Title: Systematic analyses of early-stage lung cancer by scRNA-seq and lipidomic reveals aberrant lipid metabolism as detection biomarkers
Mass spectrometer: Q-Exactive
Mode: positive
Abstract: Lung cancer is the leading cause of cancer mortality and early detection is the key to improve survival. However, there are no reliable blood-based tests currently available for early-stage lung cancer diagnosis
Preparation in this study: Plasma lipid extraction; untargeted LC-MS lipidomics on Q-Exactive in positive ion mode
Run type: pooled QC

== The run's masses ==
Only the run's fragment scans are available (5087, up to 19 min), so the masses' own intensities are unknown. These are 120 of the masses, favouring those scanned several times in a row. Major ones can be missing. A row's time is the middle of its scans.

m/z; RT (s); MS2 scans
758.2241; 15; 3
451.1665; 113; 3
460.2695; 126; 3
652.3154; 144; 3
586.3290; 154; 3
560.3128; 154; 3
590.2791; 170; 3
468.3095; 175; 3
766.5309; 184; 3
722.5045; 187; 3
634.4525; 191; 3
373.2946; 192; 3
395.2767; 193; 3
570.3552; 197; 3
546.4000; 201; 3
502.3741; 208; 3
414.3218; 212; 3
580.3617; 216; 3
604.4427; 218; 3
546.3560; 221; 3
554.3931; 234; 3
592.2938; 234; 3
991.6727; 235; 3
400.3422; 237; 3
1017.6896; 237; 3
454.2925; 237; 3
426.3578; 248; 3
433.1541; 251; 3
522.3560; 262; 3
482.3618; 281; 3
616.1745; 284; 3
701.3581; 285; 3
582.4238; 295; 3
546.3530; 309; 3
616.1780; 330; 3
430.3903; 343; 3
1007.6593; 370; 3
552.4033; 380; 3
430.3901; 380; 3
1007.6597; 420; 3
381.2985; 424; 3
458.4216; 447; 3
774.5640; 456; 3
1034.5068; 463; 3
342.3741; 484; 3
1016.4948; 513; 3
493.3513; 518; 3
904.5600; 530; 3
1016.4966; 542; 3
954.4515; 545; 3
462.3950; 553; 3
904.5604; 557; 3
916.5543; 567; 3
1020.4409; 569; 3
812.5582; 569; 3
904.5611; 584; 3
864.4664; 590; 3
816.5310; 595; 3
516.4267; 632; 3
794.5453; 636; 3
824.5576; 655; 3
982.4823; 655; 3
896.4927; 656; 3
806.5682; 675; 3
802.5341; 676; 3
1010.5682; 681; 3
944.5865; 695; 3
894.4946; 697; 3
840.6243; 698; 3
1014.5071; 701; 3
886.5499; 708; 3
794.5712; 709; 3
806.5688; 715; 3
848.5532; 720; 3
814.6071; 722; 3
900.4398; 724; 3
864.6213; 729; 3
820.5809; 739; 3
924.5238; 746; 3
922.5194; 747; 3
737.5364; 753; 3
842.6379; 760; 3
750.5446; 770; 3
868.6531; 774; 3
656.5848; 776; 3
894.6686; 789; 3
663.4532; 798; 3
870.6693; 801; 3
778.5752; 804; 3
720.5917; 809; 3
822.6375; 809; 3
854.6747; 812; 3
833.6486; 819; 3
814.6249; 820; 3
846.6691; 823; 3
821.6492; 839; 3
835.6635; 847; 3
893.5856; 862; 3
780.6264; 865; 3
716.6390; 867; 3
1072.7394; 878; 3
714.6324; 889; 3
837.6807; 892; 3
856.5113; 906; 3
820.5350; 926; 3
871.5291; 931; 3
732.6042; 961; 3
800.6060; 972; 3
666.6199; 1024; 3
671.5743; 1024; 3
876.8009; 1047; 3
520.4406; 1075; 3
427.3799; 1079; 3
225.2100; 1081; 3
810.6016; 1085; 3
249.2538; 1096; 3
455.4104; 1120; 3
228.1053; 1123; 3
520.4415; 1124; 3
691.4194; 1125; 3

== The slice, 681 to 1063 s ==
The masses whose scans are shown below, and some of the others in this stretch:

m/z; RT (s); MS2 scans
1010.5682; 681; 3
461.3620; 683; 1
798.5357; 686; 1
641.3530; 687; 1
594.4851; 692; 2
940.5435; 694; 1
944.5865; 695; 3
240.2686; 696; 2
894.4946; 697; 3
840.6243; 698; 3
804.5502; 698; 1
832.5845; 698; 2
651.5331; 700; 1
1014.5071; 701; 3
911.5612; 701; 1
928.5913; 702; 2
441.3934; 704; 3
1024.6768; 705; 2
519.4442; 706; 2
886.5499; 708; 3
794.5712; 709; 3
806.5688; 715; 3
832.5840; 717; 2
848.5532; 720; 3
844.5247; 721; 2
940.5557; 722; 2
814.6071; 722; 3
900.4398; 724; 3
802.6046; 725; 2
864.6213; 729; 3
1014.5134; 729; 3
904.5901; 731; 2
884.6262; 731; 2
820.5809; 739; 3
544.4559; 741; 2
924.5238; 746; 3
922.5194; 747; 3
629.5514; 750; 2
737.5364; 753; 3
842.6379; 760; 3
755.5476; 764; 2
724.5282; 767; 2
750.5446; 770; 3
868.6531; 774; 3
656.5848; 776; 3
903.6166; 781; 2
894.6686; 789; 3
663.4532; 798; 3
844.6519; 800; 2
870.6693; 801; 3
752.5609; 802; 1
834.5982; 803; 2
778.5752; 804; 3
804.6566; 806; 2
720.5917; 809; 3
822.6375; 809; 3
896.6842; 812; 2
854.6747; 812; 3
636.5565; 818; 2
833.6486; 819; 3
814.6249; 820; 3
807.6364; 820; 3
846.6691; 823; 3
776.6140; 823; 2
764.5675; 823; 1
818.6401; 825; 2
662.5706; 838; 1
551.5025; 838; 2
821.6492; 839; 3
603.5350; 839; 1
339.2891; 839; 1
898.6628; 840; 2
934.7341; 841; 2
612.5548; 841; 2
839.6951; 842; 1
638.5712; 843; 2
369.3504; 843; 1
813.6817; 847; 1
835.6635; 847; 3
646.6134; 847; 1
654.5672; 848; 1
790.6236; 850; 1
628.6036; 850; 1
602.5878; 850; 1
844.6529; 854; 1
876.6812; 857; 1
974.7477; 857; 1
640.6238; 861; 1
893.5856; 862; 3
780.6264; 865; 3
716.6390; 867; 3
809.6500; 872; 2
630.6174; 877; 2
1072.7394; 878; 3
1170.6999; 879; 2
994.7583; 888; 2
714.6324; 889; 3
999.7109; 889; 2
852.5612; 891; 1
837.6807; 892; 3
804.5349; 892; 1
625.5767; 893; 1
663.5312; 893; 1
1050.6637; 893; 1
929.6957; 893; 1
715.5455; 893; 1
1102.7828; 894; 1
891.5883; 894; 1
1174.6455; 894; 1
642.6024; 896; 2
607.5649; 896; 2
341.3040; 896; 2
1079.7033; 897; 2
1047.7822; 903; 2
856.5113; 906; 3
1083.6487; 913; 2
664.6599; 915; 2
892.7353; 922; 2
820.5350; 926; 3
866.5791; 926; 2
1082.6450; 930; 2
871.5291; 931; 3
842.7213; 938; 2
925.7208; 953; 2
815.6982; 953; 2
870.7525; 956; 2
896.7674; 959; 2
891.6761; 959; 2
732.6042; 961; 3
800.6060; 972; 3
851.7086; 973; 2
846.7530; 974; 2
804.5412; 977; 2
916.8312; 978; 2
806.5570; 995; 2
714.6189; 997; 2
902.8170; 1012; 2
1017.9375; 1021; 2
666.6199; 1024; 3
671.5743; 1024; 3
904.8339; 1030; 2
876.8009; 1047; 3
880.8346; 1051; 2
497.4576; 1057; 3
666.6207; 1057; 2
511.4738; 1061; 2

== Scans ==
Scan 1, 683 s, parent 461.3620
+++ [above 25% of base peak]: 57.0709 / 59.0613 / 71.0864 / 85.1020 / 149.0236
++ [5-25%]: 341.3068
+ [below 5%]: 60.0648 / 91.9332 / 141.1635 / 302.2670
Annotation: The ion is C29H49O4+.
Annotated peaks: 341.3068 C21H41O3+; 149.0236 C8H5O3+; 85.1020 C6H13+; 71.0864 C5H11+; 57.0709 C4H9+

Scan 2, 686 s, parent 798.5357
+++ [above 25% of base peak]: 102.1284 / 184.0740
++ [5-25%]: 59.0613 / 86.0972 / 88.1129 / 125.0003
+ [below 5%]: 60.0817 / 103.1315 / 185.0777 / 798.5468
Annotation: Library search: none. No formula scored well. Small ions: 102.1284 C6H16N+, 88.1129 C5H14N+, 86.0972 C5H12N+, 59.0613 C2H7N2+.

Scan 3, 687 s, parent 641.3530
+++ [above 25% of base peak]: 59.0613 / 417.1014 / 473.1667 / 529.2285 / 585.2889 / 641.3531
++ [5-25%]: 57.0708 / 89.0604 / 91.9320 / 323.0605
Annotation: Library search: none. No formula scored well. Small ions: 89.0604 C4H9O2+, 59.0613 C2H7N2+, 57.0708 C4H9+.

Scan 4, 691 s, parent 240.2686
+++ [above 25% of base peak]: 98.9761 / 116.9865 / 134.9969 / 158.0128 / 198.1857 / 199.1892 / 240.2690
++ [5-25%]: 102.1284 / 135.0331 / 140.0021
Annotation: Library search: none. No formula scored well. Small ions: 102.1284 C6H16N+.

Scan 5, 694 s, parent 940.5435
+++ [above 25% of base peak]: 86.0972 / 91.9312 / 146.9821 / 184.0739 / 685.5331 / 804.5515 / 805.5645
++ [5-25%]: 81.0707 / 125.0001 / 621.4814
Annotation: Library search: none. No formula scored well. Small ions: 86.0972 C5H12N+, 81.0707 C6H9+.

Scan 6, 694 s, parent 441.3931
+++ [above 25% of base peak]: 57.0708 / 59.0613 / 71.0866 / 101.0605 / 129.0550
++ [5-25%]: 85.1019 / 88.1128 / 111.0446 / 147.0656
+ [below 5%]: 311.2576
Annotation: Ion C27H53O4+, likely [M+H]+ of C27H52O4; structure open.
Candidates for C27H52O4 [M+H]+, with the chance of each: CCCCCCCCCCCCCOC(=O)CCCCC(=O)OCCCCCCCC (in silico), p=0.14; not listed, p=0.86
Annotated peaks: 147.0656 C6H11O4+; 129.0550 C6H9O3+; 111.0446 C6H7O2+; 101.0605 C5H9O2+; 85.1019 C6H13+; 71.0866 C5H11+; 57.0708 C4H9+

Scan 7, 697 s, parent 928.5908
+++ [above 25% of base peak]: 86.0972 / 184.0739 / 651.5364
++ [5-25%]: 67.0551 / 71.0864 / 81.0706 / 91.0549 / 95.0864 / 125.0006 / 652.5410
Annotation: Tentative composition C49H87NO13P+. This scan alone may not settle the call.
Annotated peaks: 125.0006 C2H6O4P+; 95.0864 C7H11+; 91.0549 C7H7+; 81.0706 C6H9+; 71.0864 C5H11+; 67.0551 C5H7+

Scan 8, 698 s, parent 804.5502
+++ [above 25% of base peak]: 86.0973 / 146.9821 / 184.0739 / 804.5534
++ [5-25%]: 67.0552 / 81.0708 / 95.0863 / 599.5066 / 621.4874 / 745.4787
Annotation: Tentative composition C44H80NNaO8P+.
Annotated peaks: 804.5534 precursor; 745.4787 C41H71NaO8P+ loss of C3H9N; 146.9821 C2H5NaO4P+; 95.0863 C7H11+; 86.0973 C5H12N+; 81.0708 C6H9+; 67.0552 C5H7+

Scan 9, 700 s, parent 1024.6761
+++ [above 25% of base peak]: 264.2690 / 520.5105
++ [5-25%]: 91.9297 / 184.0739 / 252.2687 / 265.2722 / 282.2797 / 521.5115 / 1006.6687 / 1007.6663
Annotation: Ion C52H98NO18+, likely [M+H]+ of C52H97NO18; structure open. Class: Sphingolipids.
Annotated peaks: 1007.6663 C52H95O18+ loss of NH3; 1006.6687 C52H96NO17+ loss of H2O; 282.2797 C18H36NO+; 264.2690 C18H34N+; 252.2687 C17H34N+

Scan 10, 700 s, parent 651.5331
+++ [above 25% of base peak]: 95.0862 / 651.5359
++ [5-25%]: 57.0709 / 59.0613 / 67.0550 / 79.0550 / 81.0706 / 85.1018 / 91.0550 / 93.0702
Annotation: Tentative composition C43H71O4+.
Annotated peaks: 651.5359 precursor; 95.0862 C7H11+; 93.0702 C7H9+; 91.0550 C7H7+; 85.1018 C6H13+; 81.0706 C6H9+; 79.0550 C6H7+; 67.0550 C5H7+; 57.0709 C4H9+

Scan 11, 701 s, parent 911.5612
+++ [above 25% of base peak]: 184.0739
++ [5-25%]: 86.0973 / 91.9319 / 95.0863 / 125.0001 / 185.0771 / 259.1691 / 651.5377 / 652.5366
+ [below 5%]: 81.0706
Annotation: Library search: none. No formula scored well. Small ions: 95.0863 C7H11+, 86.0973 C5H12N+.

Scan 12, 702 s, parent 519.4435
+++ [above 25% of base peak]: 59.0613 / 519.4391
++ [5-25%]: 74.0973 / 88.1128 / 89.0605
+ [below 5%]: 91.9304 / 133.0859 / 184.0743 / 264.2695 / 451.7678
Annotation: The ion is C31H60NaO4+. This ion alone may not settle the call. Some main peaks are unassigned, so the spectrum may be mixed.

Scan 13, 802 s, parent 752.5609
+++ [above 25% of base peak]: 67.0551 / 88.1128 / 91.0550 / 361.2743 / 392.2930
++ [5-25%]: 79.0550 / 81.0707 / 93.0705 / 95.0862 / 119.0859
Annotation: Level 3: C43H78NO7P | [M+H]+ | PE O-38:5 or isomer. Class: ether phosphatidylethanolamine.
Annotated peaks: 392.2930 C20H43NO4P+; 361.2743 C23H37O3+; 119.0859 C9H11+; 95.0862 C7H11+; 93.0705 C7H9+; 91.0550 C7H7+

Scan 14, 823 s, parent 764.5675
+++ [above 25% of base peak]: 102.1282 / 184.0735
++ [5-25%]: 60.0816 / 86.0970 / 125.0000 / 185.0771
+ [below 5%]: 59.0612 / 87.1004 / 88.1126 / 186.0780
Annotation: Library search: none. No formula scored well. Small ions: 102.1282 C6H16N+, 86.0970 C5H12N+, 60.0816 C3H10N+.

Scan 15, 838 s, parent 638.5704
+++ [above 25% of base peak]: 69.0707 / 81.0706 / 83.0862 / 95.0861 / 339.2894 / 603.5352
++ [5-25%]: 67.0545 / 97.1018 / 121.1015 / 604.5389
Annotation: The ion is C39H76NO5+. Class: Glycerolipids.
Annotated peaks: 603.5352 C39H71O4+ loss of H2O + NH3; 339.2894 C21H39O3+; 121.1015 C9H13+; 97.1018 C7H13+; 95.0861 C7H11+; 83.0862 C6H11+; 81.0706 C6H9+; 69.0707 C5H9+; 67.0545 C5H7+

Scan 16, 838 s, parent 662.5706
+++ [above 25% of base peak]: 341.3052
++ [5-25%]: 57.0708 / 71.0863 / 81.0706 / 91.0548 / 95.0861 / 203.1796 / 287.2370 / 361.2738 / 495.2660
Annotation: [M+NH4]+ of DG 18:0_20:4, C41H72O5 (rule-based lipid annotation). Chain lengths come from the fragments; sn-positions and double-bond positions are open.
Annotated peaks: 361.2738 C23H37O3+; 341.3052 C21H41O3+; 287.2370 C20H31O+; 203.1796 C15H23+; 95.0861 C7H11+; 91.0548 C7H7+; 81.0706 C6H9+; 71.0863 C5H11+; 57.0708 C4H9+

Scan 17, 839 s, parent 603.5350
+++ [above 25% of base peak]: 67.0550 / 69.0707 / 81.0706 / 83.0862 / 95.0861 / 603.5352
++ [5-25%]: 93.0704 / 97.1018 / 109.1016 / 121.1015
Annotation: Ion C39H71O4+, likely [M+H-H2O]+ of C39H72O5; structure open. Class: Glycerolipids.
Annotated peaks: 603.5352 precursor; 121.1015 C9H13+; 109.1016 C8H13+; 97.1018 C7H13+; 95.0861 C7H11+; 93.0704 C7H9+; 83.0862 C6H11+; 81.0706 C6H9+; 69.0707 C5H9+; 67.0550 C5H7+

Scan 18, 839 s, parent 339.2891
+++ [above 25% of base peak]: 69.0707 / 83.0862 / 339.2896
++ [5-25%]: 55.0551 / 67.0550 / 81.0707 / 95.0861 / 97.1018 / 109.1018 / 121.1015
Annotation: The ion is C21H39O3+. Class: Glycerolipids. May be an in-source fragment.
Annotated peaks: 339.2896 precursor; 121.1015 C9H13+; 109.1018 C8H13+; 97.1018 C7H13+; 95.0861 C7H11+; 83.0862 C6H11+; 81.0707 C6H9+; 69.0707 C5H9+; 67.0550 C5H7+; 55.0551 C4H7+

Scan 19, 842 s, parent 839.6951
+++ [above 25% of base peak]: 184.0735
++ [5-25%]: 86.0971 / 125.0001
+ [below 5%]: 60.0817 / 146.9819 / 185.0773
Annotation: Ion C49H96N2O6P+, likely [M+H]+ of C49H95N2O6P; structure open.
Annotated peaks: 86.0971 C5H12N+

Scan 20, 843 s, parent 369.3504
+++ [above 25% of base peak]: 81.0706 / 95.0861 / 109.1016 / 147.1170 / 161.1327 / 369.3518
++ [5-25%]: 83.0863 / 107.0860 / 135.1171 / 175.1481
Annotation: The ion is C27H45+. Class: Steroids and steroid derivatives.
Annotated peaks: 369.3518 precursor; 175.1481 C13H19+; 161.1327 C12H17+; 147.1170 C11H15+; 135.1171 C10H15+; 109.1016 C8H13+; 107.0860 C8H11+; 95.0861 C7H11+; 83.0863 C6H11+; 81.0706 C6H9+

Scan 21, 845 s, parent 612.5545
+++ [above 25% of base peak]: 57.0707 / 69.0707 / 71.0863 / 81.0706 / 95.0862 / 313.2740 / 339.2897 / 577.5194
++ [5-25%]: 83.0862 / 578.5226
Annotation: The ion is C37H74NO5+. Class: Glycerolipids.
Annotated peaks: 577.5194 C37H69O4+ loss of H2O + NH3; 339.2897 C21H39O3+; 313.2740 C19H37O3+; 95.0862 C7H11+; 83.0862 C6H11+; 81.0706 C6H9+; 71.0863 C5H11+; 69.0707 C5H9+; 57.0707 C4H9+

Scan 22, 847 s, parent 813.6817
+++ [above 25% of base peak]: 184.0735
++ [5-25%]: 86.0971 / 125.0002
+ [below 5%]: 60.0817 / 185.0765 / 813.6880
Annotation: Lipid: SM 42:2;O2 (C47H93N2O6P, [M+H]+).
Annotated peaks: 813.6880 precursor; 86.0971 C5H12N+

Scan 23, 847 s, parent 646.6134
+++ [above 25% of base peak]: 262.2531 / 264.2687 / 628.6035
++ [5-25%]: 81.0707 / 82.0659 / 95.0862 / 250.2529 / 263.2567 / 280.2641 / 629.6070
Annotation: Lipid: Cer 42:3;O2 (C42H79NO3, [M+H]+).
Annotated peaks: 628.6035 C42H78NO2+ loss of H2O; 280.2641 C18H34NO+; 264.2687 C18H34N+; 262.2531 C18H32N+; 250.2529 C17H32N+; 95.0862 C7H11+; 82.0659 C5H8N+; 81.0707 C6H9+

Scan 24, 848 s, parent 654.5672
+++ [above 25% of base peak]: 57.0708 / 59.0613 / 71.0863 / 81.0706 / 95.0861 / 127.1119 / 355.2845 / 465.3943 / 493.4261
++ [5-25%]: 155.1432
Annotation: The ion is C39H76NO6+. Class: Glycerolipids.
Annotated peaks: 493.4261 C31H57O4+; 465.3943 C29H53O4+; 355.2845 C21H39O4+; 155.1432 C10H19O+; 127.1119 C8H15O+; 95.0861 C7H11+; 81.0706 C6H9+; 71.0863 C5H11+; 57.0708 C4H9+

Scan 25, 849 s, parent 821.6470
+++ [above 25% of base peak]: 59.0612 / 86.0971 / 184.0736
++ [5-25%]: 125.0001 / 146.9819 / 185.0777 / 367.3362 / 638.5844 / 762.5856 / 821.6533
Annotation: The ion is C46H91N2NaO6P+. Class: Sphingolipids.
Annotated peaks: 821.6533 precursor; 762.5856 C43H82NNaO6P+ loss of C3H9N; 86.0971 C5H12N+; 59.0612 C2H7N2+

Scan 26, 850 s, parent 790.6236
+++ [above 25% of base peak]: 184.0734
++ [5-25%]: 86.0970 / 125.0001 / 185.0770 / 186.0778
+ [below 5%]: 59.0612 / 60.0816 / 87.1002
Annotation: The ion is C44H89NO8P+.
Annotated peaks: 125.0001 C2H6O4P+; 86.0970 C5H12N+

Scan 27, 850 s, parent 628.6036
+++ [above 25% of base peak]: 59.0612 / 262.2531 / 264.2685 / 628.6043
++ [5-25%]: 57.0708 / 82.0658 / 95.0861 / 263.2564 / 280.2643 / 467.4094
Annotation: Comes out with scan 23, and the two masses fit one molecule, C42H79NO3, as [M+H]+ there and [M+H-H2O]+ here. So this ion is probably C42H78NO2+.
Annotated peaks: 628.6043 precursor; 280.2643 C18H34NO+; 264.2685 C18H34N+; 262.2531 C18H32N+; 95.0861 C7H11+; 82.0658 C5H8N+; 57.0708 C4H9+

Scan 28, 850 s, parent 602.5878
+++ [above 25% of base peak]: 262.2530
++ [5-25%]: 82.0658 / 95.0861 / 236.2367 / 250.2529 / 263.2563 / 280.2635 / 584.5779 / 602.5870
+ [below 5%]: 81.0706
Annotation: The ion is C40H76NO2+. Class: Fatty Acyls.
Annotated peaks: 602.5870 precursor; 584.5779 C40H74NO+ loss of H2O; 280.2635 C18H34NO+; 262.2530 C18H32N+; 250.2529 C17H32N+; 236.2367 C16H30N+; 95.0861 C7H11+; 82.0658 C5H8N+; 81.0706 C6H9+

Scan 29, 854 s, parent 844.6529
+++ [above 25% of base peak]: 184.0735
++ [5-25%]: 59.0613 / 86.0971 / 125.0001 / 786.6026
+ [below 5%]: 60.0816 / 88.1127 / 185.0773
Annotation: The ion is C49H92NNaO6P+. This ion alone may not settle the call.
Annotated peaks: 86.0971 C5H12N+

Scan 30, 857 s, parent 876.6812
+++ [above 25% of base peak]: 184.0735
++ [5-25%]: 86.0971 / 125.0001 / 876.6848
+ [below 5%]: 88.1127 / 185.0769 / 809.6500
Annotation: ether phosphatidylcholine; PC O-44:6; C52H94NO7P; [M+H]+.
Annotated peaks: 876.6848 precursor; 125.0001 C2H6O4P+; 86.0971 C5H12N+

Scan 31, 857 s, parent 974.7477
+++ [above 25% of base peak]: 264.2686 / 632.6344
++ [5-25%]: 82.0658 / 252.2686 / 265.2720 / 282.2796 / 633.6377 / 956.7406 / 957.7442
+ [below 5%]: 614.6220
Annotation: Ion C54H104NO13+, likely [M+H]+ of C54H103NO13; structure open. Class: Sphingolipids.
Annotated peaks: 956.7406 C54H102NO12+ loss of H2O; 632.6344 C42H82NO2+; 614.6220 C42H80NO+; 282.2796 C18H36NO+; 264.2686 C18H34N+; 252.2686 C17H34N+; 82.0658 C5H8N+

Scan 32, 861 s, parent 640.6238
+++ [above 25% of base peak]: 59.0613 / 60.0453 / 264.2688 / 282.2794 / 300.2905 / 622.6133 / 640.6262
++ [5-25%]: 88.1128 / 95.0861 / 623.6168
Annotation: Ion C40H82NO4+, likely [M+H]+ of C40H81NO4; structure open. Class: Sphingolipids.
Annotated peaks: 640.6262 precursor; 622.6133 C40H80NO3+ loss of H2O; 300.2905 C18H38NO2+; 282.2794 C18H36NO+; 264.2688 C18H34N+; 95.0861 C7H11+; 88.1128 C5H14N+; 60.0453 C2H6NO+

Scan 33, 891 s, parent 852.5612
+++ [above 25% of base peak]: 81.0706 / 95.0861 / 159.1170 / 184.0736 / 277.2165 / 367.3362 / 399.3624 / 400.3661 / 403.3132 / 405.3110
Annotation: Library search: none. No formula scored well. Small ions: 81.0706 C6H9+.

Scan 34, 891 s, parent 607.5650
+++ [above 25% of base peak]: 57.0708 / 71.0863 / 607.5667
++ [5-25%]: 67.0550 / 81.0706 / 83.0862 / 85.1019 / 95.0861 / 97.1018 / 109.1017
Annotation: Ion C39H75O4+, likely [M+H-H2O]+ of C39H76O5; structure open.
Annotated peaks: 607.5667 precursor; 109.1017 C8H13+; 97.1018 C7H13+; 95.0861 C7H11+; 85.1019 C6H13+; 83.0862 C6H11+; 81.0706 C6H9+; 71.0863 C5H11+; 67.0550 C5H7+; 57.0708 C4H9+

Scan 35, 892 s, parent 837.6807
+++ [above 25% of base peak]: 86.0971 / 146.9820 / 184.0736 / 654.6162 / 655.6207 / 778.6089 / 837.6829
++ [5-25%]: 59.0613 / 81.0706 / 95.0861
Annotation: Ion C47H95N2NaO6P+, likely [M+Na]+ of C47H95N2O6P; structure open.
Annotated peaks: 837.6829 precursor; 778.6089 C44H86NNaO6P+ loss of C3H9N; 95.0861 C7H11+; 86.0971 C5H12N+; 81.0706 C6H9+; 59.0613 C2H7N2+

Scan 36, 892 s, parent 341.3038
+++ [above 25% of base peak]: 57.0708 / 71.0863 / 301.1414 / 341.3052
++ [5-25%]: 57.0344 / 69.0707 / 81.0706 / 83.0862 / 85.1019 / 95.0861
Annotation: Tentative composition C21H41O3+. May be an in-source fragment.
Annotated peaks: 341.3052 precursor; 95.0861 C7H11+; 85.1019 C6H13+; 83.0862 C6H11+; 81.0706 C6H9+; 71.0863 C5H11+; 69.0707 C5H9+; 57.0708 C4H9+; 57.0344 C3H5O+

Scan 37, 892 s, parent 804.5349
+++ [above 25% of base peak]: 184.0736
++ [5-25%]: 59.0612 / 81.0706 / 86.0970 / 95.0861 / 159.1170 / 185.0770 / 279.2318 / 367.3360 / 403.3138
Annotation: Tentative composition C42H79NO11P+. This scan alone may not settle the call.
Candidates for C42H78NO11P [M+H]+, with the chance of each: CCCCC=CCCCCCCCC(=O)OC(COC(=O)CCCCCCC1C(O)CC(O)C1C=CC(O)CCCCC)COP(=O)([O-])OCC[N+](C)(C)C, p=0.08; CCCCC=CCCCCCCCC(=O)OCC(COP(=O)([O-])OCC[N+](C)(C)C)OC(=O)CCCCCCC1C(O)CC(O)C1C=CC(O)CCCCC, p=0.06; not listed, p=0.86
Annotated peaks: 367.3360 C27H43+; 279.2318 C18H31O2+; 159.1170 C12H15+; 95.0861 C7H11+; 86.0970 C5H12N+; 81.0706 C6H9+

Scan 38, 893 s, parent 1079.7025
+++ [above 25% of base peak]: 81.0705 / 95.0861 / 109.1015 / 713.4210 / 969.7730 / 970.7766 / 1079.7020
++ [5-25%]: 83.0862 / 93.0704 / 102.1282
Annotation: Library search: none. No formula scored well. Small ions: 102.1282 C6H16N+, 83.0862 C6H11+, 81.0705 C6H9+.

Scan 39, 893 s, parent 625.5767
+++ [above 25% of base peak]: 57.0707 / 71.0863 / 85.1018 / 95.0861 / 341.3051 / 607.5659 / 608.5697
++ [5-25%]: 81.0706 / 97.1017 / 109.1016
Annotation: Elutes with scan 34, and together they fit one molecule, C39H76O5, as [M+H-H2O]+ there and [M+H]+ here. So this ion is probably C39H77O5+.
Annotated peaks: 607.5659 C39H75O4+ loss of H2O; 341.3051 C21H41O3+; 109.1016 C8H13+; 97.1017 C7H13+; 95.0861 C7H11+; 85.1018 C6H13+; 81.0706 C6H9+; 71.0863 C5H11+; 57.0707 C4H9+

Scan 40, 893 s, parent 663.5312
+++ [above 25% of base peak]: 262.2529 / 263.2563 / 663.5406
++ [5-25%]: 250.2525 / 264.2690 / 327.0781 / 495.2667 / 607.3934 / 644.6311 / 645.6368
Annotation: The ion is C39H76KO5+. This ion alone may not settle the call. Some main peaks are unassigned, so the spectrum may be mixed.

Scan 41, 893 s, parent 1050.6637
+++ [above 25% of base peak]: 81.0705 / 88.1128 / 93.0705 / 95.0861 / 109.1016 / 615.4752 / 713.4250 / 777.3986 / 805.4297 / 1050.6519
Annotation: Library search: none. No formula scored well. Small ions: 93.0705 C7H9+, 88.1128 C5H14N+, 81.0705 C6H9+.

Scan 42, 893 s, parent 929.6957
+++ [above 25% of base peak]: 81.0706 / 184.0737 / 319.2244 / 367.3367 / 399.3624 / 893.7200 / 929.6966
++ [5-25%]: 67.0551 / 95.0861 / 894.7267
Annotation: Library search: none. No formula scored well. Neutral losses: HCl to 893.7200. Small ions: 81.0706 C6H9+, 67.0551 C5H7+.

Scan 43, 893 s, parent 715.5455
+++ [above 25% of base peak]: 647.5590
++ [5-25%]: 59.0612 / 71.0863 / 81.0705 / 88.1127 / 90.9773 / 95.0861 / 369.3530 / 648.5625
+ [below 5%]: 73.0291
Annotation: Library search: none. No formula scored well. Small ions: 88.1127 C5H14N+, 81.0705 C6H9+, 71.0863 C5H11+, 59.0612 C2H7N2+.

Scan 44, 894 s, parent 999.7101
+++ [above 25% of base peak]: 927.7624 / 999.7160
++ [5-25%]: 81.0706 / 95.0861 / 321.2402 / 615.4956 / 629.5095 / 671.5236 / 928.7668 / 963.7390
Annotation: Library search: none. No formula scored well. Neutral losses: HCl to 963.7390. Small ions: 81.0706 C6H9+.

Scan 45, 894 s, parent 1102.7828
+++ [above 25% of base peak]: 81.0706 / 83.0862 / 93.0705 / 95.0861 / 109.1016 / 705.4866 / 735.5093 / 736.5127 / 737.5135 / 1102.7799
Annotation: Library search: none. No formula scored well. Small ions: 83.0862 C6H11+, 81.0706 C6H9+.

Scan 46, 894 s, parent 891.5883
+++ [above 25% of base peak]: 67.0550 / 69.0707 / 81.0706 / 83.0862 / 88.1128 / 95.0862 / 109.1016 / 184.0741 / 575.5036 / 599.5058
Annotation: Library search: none. No formula scored well. Small ions: 88.1128 C5H14N+, 83.0862 C6H11+, 81.0706 C6H9+, 69.0707 C5H9+, 67.0550 C5H7+.

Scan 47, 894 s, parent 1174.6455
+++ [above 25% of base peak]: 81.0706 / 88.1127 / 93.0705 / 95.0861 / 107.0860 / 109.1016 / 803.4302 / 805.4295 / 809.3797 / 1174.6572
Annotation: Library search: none. No formula scored well. Small ions: 88.1127 C5H14N+, 81.0706 C6H9+.

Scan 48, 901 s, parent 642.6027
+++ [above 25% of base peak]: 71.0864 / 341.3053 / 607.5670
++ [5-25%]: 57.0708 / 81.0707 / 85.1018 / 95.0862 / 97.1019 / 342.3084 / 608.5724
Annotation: Appears at about the same time as scan 34, and together they fit one molecule, C39H76O5, as [M+H-H2O]+ there and [M+NH4]+ here. Level 3: DG 18:0_18:0 | C39H76O5 | [M+NH4]+.
Annotated peaks: 607.5670 C39H75O4+ loss of H2O + NH3; 341.3053 C21H41O3+; 97.1019 C7H13+; 95.0862 C7H11+; 85.1018 C6H13+; 81.0707 C6H9+; 71.0864 C5H11+; 57.0708 C4H9+

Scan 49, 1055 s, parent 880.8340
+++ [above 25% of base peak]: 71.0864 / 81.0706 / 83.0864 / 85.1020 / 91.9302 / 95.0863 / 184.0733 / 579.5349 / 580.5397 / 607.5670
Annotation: The ion is best explained as C55H110NO6+.
Annotated peaks: 607.5670 C39H75O4+; 579.5349 C37H71O4+; 95.0863 C7H11+; 85.1020 C6H13+; 83.0864 C6H11+; 81.0706 C6H9+; 71.0864 C5H11+

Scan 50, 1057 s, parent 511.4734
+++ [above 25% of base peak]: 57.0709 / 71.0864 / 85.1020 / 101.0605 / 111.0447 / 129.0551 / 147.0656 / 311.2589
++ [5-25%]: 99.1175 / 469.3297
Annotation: The ion is C32H63O4+. Class: Fatty Acyls.
Annotated peaks: 311.2589 C19H35O3+; 147.0656 C6H11O4+; 129.0551 C6H9O3+; 111.0447 C6H7O2+; 101.0605 C5H9O2+; 99.1175 C7H15+; 85.1020 C6H13+; 71.0864 C5H11+; 57.0709 C4H9+

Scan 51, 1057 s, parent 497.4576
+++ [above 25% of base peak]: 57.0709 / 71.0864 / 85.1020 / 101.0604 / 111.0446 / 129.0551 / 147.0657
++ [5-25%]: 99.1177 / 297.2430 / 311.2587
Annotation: The ion is C31H61O4+. Class: Fatty Acyls.
Annotated peaks: 311.2587 C19H35O3+; 297.2430 C18H33O3+; 147.0657 C6H11O4+; 129.0551 C6H9O3+; 111.0446 C6H7O2+; 101.0604 C5H9O2+; 99.1177 C7H15+; 85.1020 C6H13+; 71.0864 C5H11+; 57.0709 C4H9+

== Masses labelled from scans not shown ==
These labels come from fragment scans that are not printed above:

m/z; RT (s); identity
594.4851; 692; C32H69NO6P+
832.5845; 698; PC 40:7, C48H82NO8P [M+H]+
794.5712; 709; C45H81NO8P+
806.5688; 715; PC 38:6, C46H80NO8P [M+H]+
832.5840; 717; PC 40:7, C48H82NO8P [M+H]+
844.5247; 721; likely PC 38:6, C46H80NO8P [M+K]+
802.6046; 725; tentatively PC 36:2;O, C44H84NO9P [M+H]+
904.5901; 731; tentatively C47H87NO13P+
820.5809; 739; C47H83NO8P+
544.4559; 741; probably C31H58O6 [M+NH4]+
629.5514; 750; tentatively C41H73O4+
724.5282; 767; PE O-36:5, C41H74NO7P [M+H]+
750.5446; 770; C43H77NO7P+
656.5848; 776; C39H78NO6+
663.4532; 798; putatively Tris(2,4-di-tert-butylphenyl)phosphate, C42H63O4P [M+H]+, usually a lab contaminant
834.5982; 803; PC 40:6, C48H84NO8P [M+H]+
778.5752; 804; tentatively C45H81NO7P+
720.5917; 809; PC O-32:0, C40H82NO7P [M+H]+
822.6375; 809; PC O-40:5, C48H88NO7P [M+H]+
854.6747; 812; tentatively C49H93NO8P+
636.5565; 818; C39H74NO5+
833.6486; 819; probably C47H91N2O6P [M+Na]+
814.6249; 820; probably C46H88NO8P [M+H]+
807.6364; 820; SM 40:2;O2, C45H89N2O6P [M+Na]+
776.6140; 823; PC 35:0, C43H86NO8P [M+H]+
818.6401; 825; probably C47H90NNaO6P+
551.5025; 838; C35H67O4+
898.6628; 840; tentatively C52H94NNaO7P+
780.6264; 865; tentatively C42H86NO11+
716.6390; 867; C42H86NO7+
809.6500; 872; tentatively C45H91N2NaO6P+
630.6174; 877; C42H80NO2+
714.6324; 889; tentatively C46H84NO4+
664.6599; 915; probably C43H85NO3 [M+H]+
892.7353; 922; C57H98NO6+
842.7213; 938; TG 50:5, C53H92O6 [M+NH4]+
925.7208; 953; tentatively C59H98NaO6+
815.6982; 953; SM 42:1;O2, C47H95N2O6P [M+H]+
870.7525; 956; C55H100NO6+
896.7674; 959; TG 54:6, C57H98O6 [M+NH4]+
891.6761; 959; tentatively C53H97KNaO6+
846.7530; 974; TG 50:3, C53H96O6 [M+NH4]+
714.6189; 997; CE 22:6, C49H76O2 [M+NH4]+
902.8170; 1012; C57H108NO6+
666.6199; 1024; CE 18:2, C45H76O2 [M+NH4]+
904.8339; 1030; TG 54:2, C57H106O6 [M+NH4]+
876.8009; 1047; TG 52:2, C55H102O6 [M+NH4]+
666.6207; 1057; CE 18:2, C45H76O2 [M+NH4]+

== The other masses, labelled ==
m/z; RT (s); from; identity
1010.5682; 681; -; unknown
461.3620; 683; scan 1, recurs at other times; C29H49O4+ (perhaps background, or a peak's tail)
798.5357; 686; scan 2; unknown
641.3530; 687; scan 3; unknown
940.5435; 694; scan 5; unknown
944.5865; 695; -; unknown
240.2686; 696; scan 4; unknown
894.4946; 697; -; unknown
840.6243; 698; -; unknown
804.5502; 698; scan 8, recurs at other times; tentatively C44H80NNaO8P+ (perhaps background, or a peak's tail)
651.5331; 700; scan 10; tentatively C43H71O4+
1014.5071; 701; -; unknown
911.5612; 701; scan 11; unknown
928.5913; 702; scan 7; tentatively C49H87NO13P+
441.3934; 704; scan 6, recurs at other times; probably C27H52O4 [M+H]+ (perhaps background, or a peak's tail)
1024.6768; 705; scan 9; probably C52H97NO18 [M+H]+
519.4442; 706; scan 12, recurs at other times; probably C31H60NaO4+ (the spectrum may be mixed) (perhaps background, or a peak's tail)
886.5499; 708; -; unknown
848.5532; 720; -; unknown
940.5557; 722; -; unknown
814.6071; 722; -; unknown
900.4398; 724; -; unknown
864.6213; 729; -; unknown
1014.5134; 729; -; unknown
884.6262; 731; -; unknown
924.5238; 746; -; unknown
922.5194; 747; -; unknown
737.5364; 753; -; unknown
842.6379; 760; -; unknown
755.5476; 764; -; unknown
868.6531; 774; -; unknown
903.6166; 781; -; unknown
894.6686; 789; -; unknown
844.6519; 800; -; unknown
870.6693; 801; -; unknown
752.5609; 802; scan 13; tentatively PE O-38:5 or an isomer, C43H78NO7P [M+H]+
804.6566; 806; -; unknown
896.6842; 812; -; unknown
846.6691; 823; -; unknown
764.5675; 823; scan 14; unknown
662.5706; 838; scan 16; DG 18:0_20:4, C41H72O5 [M+NH4]+
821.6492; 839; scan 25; C46H91N2NaO6P+
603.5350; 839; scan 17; probably C39H72O5 [M+H-H2O]+
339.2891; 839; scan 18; C21H39O3+
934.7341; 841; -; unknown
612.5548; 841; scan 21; C37H74NO5+
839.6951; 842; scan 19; probably C49H95N2O6P [M+H]+
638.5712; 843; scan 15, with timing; probably [M+NH4]+ of the molecule that gives 603.5350 (C39H72O5)
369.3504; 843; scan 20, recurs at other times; C27H45+ (perhaps background, or a peak's tail)
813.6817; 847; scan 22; SM 42:2;O2, C47H93N2O6P [M+H]+
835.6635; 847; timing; probably [M+Na]+ of the molecule that gives 813.6817 (SM 42:2;O2)
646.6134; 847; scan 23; Cer 42:3;O2, C42H79NO3 [M+H]+
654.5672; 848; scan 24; C39H76NO6+
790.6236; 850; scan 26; C44H89NO8P+
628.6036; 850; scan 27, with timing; probably [M+H-H2O]+ of the molecule that gives 646.6134 (Cer 42:3;O2)
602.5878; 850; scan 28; C40H76NO2+
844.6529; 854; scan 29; probably C49H92NNaO6P+
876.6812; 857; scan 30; PC O-44:6, C52H94NO7P [M+H]+
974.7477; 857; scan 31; probably C54H103NO13 [M+H]+
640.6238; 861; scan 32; probably C40H81NO4 [M+H]+
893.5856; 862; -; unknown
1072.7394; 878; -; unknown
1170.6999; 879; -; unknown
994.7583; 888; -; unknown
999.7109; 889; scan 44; unknown
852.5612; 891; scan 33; unknown
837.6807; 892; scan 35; probably C47H95N2O6P [M+Na]+
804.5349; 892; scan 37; tentatively C42H79NO11P+
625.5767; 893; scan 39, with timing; probably [M+H]+ of the molecule that gives 642.6024 (DG 18:0_18:0)
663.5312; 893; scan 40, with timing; probably [M+K]+ of the molecule that gives 642.6024 (DG 18:0_18:0)
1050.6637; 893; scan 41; unknown
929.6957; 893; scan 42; unknown
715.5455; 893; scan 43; unknown
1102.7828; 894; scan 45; unknown
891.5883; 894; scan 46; unknown
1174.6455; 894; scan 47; unknown
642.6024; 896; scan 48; DG 18:0_18:0, C39H76O5 [M+NH4]+
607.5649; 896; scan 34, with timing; probably [M+H-H2O]+ of the molecule that gives 642.6024 (DG 18:0_18:0)
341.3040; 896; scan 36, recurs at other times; tentatively C21H41O3+ (perhaps background, or a peak's tail)
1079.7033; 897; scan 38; unknown
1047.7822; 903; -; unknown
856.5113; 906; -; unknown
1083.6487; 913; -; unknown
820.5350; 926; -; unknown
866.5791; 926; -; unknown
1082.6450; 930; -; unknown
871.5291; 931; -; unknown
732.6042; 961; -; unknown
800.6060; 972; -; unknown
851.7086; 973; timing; probably [M+Na]+ of the molecule that gives 846.7530 (TG 50:3)
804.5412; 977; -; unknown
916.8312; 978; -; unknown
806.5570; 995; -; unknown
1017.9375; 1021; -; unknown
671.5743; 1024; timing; probably [M+Na]+ of the molecule that gives 666.6199 (CE 18:2)
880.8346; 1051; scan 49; C55H110NO6+
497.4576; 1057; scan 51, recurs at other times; C31H61O4+ (perhaps background, or a peak's tail)
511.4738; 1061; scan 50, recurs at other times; C32H63O4+ (perhaps background, or a peak's tail)

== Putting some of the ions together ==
- At 839 s, 2 masses probably come from one molecule, C39H72O5: 603.5350 [M+H-H2O]+ and 638.5712 [M+NH4]+.
- At 847 s, 2 masses probably come from one molecule, SM 42:2;O2 (C47H93N2O6P): 813.6817 [M+H]+ and 835.6635 [M+Na]+.
- At 847 s, 2 masses probably come from one molecule, Cer 42:3;O2 (C42H79NO3): 646.6134 [M+H]+ and 628.6036 [M+H-H2O]+.
- At 896 s, 4 masses probably come from one molecule, DG 18:0_18:0 (C39H76O5): 642.6024 [M+NH4]+, 625.5767 [M+H]+, 663.5312 [M+K]+ and 607.5649 [M+H-H2O]+.
- At 974 s, 2 masses probably come from one molecule, TG 50:3 (C53H96O6): 846.7530 [M+NH4]+ and 851.7086 [M+Na]+.
- At 1024 s, 2 masses probably come from one molecule, CE 18:2 (C45H76O2): 666.6199 [M+NH4]+ and 671.5743 [M+Na]+.